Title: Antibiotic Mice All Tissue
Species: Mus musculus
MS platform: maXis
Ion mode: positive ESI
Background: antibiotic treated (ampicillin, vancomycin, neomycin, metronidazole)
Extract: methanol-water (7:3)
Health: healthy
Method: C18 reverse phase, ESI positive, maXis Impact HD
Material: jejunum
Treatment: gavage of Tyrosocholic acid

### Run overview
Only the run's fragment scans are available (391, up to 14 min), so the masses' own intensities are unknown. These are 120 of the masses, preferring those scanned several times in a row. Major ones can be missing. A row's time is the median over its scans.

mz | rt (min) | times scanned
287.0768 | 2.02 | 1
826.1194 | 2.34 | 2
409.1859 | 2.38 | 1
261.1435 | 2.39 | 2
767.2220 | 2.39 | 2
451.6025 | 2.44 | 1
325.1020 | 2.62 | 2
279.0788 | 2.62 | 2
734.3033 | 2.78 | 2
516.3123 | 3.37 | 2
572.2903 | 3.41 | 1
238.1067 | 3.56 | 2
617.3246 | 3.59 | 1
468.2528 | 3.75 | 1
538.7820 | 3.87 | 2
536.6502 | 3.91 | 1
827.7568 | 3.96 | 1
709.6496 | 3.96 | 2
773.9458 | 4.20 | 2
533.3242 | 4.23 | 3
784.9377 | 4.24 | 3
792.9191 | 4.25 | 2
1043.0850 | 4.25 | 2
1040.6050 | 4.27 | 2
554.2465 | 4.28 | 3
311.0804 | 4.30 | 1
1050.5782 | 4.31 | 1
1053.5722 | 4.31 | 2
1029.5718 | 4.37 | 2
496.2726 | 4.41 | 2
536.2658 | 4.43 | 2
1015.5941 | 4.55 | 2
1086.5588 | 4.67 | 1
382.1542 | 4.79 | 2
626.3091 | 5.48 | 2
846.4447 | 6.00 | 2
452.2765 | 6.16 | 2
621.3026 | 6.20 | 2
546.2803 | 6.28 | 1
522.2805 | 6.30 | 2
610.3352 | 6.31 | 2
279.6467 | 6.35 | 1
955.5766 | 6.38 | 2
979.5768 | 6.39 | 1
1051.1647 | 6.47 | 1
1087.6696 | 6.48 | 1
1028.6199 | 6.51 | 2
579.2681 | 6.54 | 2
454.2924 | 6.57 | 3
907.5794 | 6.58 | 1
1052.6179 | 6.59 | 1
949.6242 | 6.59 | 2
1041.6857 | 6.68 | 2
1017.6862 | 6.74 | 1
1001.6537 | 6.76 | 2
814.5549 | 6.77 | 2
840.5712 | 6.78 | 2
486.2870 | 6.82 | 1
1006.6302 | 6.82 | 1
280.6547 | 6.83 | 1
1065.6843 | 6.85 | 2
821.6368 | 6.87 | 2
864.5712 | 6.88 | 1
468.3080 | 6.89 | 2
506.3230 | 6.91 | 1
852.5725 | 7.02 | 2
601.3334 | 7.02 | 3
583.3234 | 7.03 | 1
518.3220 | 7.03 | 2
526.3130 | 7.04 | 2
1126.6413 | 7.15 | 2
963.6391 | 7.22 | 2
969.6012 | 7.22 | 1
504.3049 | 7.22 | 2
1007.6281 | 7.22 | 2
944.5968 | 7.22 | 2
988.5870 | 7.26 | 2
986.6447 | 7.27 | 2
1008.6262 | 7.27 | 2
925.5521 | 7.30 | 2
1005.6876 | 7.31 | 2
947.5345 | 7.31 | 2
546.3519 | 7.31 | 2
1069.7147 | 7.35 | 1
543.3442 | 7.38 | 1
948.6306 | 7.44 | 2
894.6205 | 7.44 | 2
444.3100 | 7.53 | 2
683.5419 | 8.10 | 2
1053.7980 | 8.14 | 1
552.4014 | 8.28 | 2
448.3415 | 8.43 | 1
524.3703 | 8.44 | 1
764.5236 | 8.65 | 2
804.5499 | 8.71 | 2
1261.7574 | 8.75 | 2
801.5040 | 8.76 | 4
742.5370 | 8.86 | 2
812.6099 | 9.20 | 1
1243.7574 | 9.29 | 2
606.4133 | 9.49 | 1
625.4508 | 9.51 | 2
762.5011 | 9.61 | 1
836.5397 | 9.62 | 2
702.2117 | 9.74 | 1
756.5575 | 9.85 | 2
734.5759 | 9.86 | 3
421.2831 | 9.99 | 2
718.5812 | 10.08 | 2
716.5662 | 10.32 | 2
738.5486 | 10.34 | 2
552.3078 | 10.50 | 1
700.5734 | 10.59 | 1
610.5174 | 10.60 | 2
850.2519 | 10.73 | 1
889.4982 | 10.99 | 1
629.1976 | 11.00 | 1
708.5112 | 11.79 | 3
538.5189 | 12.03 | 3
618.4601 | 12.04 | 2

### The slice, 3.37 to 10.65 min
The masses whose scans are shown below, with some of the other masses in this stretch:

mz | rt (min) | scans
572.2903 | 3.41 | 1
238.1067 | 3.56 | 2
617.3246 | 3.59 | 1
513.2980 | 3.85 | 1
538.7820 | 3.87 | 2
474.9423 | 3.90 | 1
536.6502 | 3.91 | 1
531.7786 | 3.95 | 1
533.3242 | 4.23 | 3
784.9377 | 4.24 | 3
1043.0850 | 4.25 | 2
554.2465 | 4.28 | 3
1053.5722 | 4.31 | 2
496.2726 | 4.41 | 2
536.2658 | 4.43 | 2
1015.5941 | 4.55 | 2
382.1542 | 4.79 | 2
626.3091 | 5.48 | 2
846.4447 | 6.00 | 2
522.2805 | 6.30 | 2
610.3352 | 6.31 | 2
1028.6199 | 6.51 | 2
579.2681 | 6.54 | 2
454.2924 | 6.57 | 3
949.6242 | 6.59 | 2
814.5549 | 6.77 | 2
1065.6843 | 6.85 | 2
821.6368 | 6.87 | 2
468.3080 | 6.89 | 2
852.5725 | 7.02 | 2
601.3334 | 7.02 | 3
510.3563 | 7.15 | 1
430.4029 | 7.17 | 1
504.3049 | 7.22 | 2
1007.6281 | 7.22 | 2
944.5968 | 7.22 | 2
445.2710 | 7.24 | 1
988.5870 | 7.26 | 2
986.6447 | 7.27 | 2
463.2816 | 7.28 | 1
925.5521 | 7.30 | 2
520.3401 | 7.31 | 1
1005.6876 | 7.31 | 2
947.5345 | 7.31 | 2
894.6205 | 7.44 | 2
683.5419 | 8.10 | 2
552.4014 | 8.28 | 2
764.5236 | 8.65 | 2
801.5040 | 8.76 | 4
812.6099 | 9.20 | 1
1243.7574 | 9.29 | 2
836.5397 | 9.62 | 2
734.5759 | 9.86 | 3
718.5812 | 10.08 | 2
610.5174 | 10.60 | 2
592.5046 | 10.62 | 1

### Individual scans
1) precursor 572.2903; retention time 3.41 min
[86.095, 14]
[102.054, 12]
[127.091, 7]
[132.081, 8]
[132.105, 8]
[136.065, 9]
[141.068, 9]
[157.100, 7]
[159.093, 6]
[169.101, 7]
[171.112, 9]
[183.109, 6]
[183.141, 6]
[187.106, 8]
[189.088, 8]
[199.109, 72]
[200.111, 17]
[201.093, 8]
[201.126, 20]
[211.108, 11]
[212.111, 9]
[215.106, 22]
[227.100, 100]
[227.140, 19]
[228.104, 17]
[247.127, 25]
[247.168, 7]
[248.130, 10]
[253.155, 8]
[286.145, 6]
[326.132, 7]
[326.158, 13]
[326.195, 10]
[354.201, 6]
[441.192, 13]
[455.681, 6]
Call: Low-mass fragments fit 169.101 C13H13+, 132.081 C9H10N+. No confident formula. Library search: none.

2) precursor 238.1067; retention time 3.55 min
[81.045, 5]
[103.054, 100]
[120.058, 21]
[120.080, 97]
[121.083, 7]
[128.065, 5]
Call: The ion is C12H16NO4+. This scan alone may not settle the call.

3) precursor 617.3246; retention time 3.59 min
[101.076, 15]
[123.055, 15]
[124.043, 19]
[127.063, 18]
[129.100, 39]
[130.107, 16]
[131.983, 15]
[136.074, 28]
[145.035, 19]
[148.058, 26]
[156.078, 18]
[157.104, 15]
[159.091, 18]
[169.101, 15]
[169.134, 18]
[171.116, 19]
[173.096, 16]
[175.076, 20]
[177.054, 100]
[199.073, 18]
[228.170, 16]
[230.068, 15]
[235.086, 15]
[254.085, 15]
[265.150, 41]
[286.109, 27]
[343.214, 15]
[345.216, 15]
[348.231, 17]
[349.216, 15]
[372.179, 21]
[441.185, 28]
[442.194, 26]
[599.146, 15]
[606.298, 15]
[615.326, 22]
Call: Low-mass fragments fit 171.116 C13H15+, 169.101 C13H13+, 159.091 C10H11N2+. No confident formula. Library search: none.

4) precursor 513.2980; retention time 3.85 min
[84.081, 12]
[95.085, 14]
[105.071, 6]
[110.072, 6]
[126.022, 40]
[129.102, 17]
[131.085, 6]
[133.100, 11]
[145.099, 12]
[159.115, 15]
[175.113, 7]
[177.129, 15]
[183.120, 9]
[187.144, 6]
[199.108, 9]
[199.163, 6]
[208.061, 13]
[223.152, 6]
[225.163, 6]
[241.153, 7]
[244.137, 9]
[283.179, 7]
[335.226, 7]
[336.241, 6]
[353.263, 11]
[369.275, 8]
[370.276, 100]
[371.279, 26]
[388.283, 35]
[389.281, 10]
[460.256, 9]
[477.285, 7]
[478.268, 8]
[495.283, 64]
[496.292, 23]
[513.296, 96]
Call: Best ion formula, uncertain: C26H45N2O6S+.
Peaks: 84.081 = C5H10N+; 95.085 = C7H11+; 126.022 = C2H8NO3S+; 129.102 = C6H13N2O+; 131.085 = C10H11+; 133.100 = C10H13+; 183.120 = C11H19S+; 187.144 = C9H19N2O2+; 199.108 = C9H15N2O3+; 208.061 = C10H10NO4+; 223.152 = C14H23S+; 225.163 = C17H21+; 244.137 = C12H22NO2S+; 335.226 = C17H35O4S+; 369.275 = C20H37N2O4+; 388.283 = C24H38NO3+; 513.296 = C26H45N2O6S+ precursor

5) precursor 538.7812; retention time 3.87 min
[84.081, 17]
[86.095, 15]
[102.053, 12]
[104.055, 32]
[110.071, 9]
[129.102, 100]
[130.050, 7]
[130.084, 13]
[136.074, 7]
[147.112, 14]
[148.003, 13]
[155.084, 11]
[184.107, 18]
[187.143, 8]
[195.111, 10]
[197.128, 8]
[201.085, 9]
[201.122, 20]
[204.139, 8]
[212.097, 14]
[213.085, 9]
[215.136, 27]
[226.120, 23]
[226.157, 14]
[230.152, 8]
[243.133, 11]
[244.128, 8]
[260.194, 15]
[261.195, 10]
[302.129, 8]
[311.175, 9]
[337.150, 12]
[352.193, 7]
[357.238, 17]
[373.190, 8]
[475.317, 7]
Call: Low-mass fragments fit 130.050 C5H8NO3+, 110.071 C5H8N3+, 84.081 C5H10N+. No confident formula. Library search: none.

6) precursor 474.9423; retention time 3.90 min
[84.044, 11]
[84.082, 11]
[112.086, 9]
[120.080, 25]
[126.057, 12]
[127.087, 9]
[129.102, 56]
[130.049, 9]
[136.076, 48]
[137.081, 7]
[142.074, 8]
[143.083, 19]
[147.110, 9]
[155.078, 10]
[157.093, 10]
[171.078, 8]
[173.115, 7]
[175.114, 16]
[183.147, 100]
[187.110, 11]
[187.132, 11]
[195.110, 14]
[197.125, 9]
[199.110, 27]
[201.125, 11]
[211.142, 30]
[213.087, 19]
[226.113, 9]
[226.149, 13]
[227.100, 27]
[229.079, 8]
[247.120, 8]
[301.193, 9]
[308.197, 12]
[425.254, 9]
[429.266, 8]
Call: Low-mass fragments fit 136.076 C8H10NO+, 130.049 C5H8NO3+, 127.087 C6H11N2O+, 120.080 C8H10N+, 112.086 C5H10N3+, 84.044 C4H6NO+. No confident formula. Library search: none.

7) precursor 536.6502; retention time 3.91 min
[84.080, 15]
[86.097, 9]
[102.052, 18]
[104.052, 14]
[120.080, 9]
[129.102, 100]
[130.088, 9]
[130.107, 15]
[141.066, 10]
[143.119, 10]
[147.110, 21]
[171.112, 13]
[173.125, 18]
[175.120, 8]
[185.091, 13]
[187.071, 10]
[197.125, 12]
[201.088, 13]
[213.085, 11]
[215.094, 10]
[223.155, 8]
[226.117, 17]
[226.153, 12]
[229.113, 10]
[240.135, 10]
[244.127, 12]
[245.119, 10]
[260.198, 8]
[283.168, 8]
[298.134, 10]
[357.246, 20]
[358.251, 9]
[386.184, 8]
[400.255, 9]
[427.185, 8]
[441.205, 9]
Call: Low-mass fragments fit 141.066 C6H9N2O2+, 84.080 C5H10N+. No confident formula. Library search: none.

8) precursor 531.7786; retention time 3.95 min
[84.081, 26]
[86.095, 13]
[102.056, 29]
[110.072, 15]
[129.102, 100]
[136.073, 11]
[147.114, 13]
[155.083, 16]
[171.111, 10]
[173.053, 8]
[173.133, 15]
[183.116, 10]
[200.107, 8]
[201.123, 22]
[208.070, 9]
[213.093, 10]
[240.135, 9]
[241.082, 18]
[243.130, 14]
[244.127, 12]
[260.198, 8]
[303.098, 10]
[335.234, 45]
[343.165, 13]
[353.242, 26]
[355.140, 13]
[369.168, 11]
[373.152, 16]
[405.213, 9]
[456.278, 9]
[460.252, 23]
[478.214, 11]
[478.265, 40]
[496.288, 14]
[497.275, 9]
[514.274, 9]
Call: Low-mass fragments fit 173.133 C13H17+, 84.081 C5H10N+. No confident formula. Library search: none.

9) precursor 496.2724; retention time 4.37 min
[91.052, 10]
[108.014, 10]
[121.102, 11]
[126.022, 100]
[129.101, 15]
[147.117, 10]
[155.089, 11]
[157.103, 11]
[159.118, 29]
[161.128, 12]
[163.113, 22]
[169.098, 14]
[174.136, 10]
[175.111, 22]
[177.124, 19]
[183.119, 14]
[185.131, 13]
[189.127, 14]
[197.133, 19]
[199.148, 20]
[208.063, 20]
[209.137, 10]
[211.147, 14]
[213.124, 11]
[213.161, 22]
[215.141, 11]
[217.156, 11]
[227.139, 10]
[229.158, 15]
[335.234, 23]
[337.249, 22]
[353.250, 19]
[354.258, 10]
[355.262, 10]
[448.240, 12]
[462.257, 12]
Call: The ion is C26H42NO6S+.
Peaks: 121.102 = C9H13+; 126.022 = C2H8NO3S+; 147.117 = C11H15+; 155.089 = C9H15S+; 159.118 = C12H15+; 175.111 = C12H15O+; 189.127 = C13H17O+; 197.133 = C15H17+; 199.148 = C15H19+; 208.063 = C7H14NO4S+; 209.137 = C9H21O5+; 229.158 = C16H21O+; 353.250 = C21H37O2S+; 355.262 = C24H35O2+

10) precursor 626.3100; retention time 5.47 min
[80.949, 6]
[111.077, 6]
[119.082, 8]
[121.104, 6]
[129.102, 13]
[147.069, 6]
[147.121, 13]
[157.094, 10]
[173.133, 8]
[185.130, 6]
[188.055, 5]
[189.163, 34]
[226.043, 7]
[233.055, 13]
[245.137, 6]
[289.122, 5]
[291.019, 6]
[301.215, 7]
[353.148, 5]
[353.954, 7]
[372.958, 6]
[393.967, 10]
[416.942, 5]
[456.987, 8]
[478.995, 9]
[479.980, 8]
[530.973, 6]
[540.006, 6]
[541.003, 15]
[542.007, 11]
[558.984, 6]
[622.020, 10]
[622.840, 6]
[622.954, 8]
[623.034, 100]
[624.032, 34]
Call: Best ion formula, uncertain: C30H48N3O9S+. Some main peaks are unassigned, so the spectrum may be mixed.

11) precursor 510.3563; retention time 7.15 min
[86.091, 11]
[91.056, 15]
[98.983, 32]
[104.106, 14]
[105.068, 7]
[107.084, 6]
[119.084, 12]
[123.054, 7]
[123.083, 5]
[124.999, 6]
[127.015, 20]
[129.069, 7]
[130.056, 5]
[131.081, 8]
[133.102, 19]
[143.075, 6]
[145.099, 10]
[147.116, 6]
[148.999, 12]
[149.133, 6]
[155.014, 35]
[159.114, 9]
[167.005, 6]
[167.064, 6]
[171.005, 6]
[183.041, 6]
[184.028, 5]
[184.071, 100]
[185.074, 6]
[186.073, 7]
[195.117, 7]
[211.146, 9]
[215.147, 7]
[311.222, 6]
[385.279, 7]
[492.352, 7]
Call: Best ion formula, uncertain: C25H53NO7P+.

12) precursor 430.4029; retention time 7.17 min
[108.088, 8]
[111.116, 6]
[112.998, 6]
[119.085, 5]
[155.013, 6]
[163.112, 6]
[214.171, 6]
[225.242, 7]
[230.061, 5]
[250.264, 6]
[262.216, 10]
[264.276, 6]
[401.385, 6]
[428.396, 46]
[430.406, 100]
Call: Low-mass fragments fit 163.112 C11H15O+, 119.085 C9H11+. No confident formula. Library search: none.

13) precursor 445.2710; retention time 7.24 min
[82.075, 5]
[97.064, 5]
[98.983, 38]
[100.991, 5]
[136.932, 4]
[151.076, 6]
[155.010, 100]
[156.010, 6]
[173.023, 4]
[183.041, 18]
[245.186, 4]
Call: Best ion formula, uncertain: C25H42KO4+. This ion alone may not settle the call.
Peaks: 97.064 = C6H9O+; 155.010 = C5H8KO3+; 183.041 = C7H12KO3+

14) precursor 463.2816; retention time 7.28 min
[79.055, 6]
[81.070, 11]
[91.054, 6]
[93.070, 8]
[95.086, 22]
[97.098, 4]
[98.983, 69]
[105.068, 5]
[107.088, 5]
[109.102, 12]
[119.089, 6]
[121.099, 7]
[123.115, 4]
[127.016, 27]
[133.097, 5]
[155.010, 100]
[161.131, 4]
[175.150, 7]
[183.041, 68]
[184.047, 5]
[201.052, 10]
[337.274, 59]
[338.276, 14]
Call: [M+H]+ of C23H43O7P; a weak lead is CCCCCC=CCC=CCCCCCCCC(=O)OCC(O)COP(=O)(O)OCC or something close to it.
Peaks: 79.055 = C6H7+; 81.070 = C6H9+; 91.054 = C7H7+; 93.070 = C7H9+; 95.086 = C7H11+; 98.983 = H4O4P+; 127.016 = C2H8O4P+; 155.010 = C3H8O5P+; 183.041 = C5H12O5P+; 201.052 = C5H14O6P+; 337.274 = C21H37O3+

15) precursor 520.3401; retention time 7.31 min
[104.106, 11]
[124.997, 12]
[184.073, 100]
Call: LPC 18:2, C26H50NO7P, [M+H]+; lysophosphatidylcholine by its class-specific fragments. Double-bond position and branching are not determined.
Peaks: 104.106 = C5H14NO+; 184.073 = C5H15NO4P+

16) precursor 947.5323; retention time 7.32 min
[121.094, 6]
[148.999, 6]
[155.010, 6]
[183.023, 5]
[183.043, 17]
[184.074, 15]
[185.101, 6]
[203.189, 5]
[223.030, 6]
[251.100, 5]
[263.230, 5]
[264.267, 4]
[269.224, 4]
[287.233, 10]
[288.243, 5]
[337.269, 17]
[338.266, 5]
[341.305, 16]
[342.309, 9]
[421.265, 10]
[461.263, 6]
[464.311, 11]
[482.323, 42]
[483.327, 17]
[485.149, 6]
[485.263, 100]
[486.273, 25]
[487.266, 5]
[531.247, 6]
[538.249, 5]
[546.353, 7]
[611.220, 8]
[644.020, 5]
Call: Elutes with scan 14, and together they fit one molecule, C23H43O7P, as [M+H]+ there and [2M+Na]+ here. So this ion is probably C46H86NaO14P2+.
Peaks: 183.043 = C12H7O2+; 341.305 = C21H41O3+; 461.263 = C21H43NaO7P+; 485.263 = C23H43NaO7P+

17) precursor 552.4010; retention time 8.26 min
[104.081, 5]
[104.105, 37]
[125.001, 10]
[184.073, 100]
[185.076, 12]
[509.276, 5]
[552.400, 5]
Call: Lipid LPC 20:0 (C28H58NO7P, [M+H]+), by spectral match. Alternative with the same formula: LPC 20:0 or its isomer PC O-20:0.
Peaks: 184.073 = C5H15NO4P+; 552.400 = C28H59NO7P+ precursor

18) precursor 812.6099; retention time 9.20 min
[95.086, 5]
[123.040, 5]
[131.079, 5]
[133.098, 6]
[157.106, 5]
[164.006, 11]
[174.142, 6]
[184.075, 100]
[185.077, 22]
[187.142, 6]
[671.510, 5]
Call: A weak lead: PC 38:4, C46H84NO8P, [M+H]+. The selected precursor is its M+2 isotope peak.

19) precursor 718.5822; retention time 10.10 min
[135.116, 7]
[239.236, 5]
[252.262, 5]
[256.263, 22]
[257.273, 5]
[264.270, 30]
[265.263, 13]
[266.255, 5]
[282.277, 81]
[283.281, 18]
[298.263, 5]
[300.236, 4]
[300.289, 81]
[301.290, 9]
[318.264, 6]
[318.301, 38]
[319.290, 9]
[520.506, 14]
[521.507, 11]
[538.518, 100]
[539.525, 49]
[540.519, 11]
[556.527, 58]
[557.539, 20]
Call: Ion C40H80NO9+, likely [M+H]+ of C40H79NO9; structure open.
Peaks: 239.236 = C16H31O+; 256.263 = C16H34NO+; 300.289 = C18H38NO2+; 318.264 = C17H36NO4+; 318.301 = C18H40NO3+; 521.507 = C38H65+; 538.518 = C34H68NO3+; 556.527 = C34H70NO4+

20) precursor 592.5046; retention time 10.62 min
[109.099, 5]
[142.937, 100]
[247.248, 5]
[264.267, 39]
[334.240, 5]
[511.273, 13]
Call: Best ion formula, uncertain: C40H66NO2+. This scan alone may not settle the call. Some main peaks are unassigned, so the spectrum may be mixed.

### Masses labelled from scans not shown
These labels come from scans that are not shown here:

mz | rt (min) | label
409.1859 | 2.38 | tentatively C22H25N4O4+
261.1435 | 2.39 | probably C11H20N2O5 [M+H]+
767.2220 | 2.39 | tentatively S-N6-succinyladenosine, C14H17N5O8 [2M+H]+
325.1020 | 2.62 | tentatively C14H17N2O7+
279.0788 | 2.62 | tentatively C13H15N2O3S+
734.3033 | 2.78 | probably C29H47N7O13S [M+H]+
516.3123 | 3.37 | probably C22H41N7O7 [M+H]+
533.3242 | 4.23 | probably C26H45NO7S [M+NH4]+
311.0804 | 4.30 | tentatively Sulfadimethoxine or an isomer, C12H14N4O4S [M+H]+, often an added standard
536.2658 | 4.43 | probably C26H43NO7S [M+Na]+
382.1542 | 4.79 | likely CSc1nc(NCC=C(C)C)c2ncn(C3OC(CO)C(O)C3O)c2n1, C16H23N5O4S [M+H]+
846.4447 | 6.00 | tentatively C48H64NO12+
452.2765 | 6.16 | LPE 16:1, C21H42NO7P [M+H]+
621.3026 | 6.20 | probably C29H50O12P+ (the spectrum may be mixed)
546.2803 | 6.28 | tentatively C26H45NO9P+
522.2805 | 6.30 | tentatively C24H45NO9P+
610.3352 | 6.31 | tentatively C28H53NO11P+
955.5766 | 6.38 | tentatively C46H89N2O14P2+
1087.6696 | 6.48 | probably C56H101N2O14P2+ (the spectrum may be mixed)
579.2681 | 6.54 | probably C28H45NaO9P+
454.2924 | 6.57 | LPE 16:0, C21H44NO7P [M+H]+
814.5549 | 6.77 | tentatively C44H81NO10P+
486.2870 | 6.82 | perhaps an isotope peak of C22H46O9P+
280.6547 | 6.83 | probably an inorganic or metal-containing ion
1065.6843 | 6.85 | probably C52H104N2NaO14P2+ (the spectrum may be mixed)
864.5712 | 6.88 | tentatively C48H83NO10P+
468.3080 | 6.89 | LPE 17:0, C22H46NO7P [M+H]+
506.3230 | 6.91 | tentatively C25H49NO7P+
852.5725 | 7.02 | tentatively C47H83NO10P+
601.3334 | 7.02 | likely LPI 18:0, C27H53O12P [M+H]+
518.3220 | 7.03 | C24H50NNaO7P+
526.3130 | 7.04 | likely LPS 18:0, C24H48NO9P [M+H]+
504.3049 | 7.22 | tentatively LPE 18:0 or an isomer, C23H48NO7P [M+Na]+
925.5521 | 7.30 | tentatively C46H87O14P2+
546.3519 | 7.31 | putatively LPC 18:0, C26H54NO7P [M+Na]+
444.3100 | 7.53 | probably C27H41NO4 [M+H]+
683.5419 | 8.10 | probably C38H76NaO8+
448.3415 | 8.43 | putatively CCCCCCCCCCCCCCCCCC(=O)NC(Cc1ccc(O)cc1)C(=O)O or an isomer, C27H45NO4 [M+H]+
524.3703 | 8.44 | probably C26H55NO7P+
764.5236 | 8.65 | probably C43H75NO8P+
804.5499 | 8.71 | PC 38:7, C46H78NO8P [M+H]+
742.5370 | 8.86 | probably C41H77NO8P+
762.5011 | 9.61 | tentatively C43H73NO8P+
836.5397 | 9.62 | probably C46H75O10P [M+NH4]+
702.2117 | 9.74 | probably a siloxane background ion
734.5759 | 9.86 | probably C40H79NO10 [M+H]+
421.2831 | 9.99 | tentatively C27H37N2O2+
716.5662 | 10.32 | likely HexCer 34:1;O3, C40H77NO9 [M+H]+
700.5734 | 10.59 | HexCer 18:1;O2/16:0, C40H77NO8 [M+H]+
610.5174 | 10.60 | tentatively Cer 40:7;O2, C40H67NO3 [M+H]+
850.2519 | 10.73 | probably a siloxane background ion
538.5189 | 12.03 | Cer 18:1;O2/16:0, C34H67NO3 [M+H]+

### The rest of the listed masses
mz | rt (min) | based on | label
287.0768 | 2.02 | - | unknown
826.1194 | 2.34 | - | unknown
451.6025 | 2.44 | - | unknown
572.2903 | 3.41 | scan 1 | unknown
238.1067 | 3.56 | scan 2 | probably C12H16NO4+
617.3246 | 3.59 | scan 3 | unknown
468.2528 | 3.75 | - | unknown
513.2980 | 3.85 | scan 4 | tentatively C26H45N2O6S+
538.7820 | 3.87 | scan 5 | unknown
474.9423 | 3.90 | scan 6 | unknown
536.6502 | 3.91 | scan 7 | unknown
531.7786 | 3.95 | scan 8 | unknown
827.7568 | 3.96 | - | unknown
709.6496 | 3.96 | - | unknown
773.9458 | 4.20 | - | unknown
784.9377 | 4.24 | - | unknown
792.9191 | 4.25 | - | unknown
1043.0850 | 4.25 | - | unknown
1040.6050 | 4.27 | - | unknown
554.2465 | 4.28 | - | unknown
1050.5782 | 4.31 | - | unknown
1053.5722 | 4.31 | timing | probably [2M+Na]+ of the molecule that gives 533.3242 (C26H45NO7S)
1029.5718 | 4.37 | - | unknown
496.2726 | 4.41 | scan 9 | C26H42NO6S+
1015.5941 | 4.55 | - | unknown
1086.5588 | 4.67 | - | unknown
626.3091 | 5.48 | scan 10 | tentatively C30H48N3O9S+ (the spectrum may be mixed)
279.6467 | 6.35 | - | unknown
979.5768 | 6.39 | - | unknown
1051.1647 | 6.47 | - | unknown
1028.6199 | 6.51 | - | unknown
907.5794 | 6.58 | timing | probably [2M+H]+ of the molecule that gives 454.2924 (LPE 16:0)
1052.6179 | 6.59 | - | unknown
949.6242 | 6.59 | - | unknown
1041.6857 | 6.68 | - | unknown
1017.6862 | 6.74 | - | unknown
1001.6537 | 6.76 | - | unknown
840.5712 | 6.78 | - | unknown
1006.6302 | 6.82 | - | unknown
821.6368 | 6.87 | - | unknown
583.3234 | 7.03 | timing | probably [M+H-H2O]+ of the molecule that gives 601.3334 (likely LPI 18:0)
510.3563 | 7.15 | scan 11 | tentatively C25H53NO7P+
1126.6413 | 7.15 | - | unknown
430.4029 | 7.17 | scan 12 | unknown
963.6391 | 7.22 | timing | probably [2M+H]+ of the molecule that gives 504.3049 (tentatively LPE 18:0 or an isomer)
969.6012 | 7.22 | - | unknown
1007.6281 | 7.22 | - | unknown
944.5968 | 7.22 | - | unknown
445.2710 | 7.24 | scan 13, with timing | tentatively C25H42KO4+, though it may just be [M+H-H2O]+ of the molecule that gives 463.2816 (tentatively CCCCCC=CCC=CCCCCCCCC(=O)OCC(O)COP(=O)(O)OCC or an isomer)
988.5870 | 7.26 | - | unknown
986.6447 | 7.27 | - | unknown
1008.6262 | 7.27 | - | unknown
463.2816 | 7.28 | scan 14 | tentatively CCCCCC=CCC=CCCCCCCCC(=O)OCC(O)COP(=O)(O)OCC or an isomer, C23H43O7P [M+H]+
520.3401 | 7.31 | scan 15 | LPC 18:2, C26H50NO7P [M+H]+
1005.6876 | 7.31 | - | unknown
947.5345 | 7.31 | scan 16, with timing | probably [2M+Na]+ of the molecule that gives 463.2816 (tentatively CCCCCC=CCC=CCCCCCCCC(=O)OCC(O)COP(=O)(O)OCC or an isomer)
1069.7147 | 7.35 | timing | probably [2M+Na]+ of the molecule that gives 546.3519 (putatively LPC 18:0)
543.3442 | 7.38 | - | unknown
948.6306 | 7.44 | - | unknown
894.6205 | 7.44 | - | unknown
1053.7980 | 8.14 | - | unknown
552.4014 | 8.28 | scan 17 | putatively LPC 20:0 or an isomer, C28H58NO7P [M+H]+
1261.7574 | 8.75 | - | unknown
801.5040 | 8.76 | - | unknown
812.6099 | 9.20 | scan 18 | perhaps an isotope peak of C46H85NO8P+
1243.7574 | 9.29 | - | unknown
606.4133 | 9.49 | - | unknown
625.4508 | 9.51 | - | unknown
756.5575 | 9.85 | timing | probably [M+Na]+ of the molecule that gives 734.5759 (C40H79NO10)
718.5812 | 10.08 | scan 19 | probably C40H79NO9 [M+H]+
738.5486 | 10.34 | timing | probably [M+Na]+ of the molecule that gives 716.5662 (likely HexCer 34:1;O3)
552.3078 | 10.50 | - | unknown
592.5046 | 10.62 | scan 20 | tentatively C40H66NO2+ (the spectrum may be mixed)
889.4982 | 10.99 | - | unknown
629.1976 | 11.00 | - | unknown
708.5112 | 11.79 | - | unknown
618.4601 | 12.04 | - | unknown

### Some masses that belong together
- At 4.23 min, 2 masses probably come from one molecule, C26H45NO7S: 533.3242 [M+NH4]+ and 1053.5722 [2M+Na]+.
- At 6.57 min, 2 masses probably come from one molecule, LPE 16:0 (C21H44NO7P): 454.2924 [M+H]+ and 907.5794 [2M+H]+.
- At 7.02 min, 2 masses probably come from one molecule, likely LPI 18:0 (C27H53O12P): 601.3334 [M+H]+ and 583.3234 [M+H-H2O]+.
- At 7.22 min, 2 masses probably come from one molecule, tentatively LPE 18:0 or an isomer (C23H48NO7P): 504.3049 [M+Na]+ and 963.6391 [2M+H]+.
- At 7.28 min, 2 masses probably come from one molecule, tentatively CCCCCC=CCC=CCCCCCCCC(=O)OCC(O)COP(=O)(O)OCC or an isomer (C23H43O7P): 463.2816 [M+H]+ and 947.5345 [2M+Na]+.
- At 7.31 min, 2 masses probably come from one molecule, putatively LPC 18:0 (C26H54NO7P): 546.3519 [M+Na]+ and 1069.7147 [2M+Na]+.
- At 9.86 min, 2 masses probably come from one molecule, C40H79NO10: 734.5759 [M+H]+ and 756.5575 [M+Na]+.
- At 10.32 min, 2 masses probably come from one molecule, likely HexCer 34:1;O3 (C40H77NO9): 716.5662 [M+H]+ and 738.5486 [M+Na]+.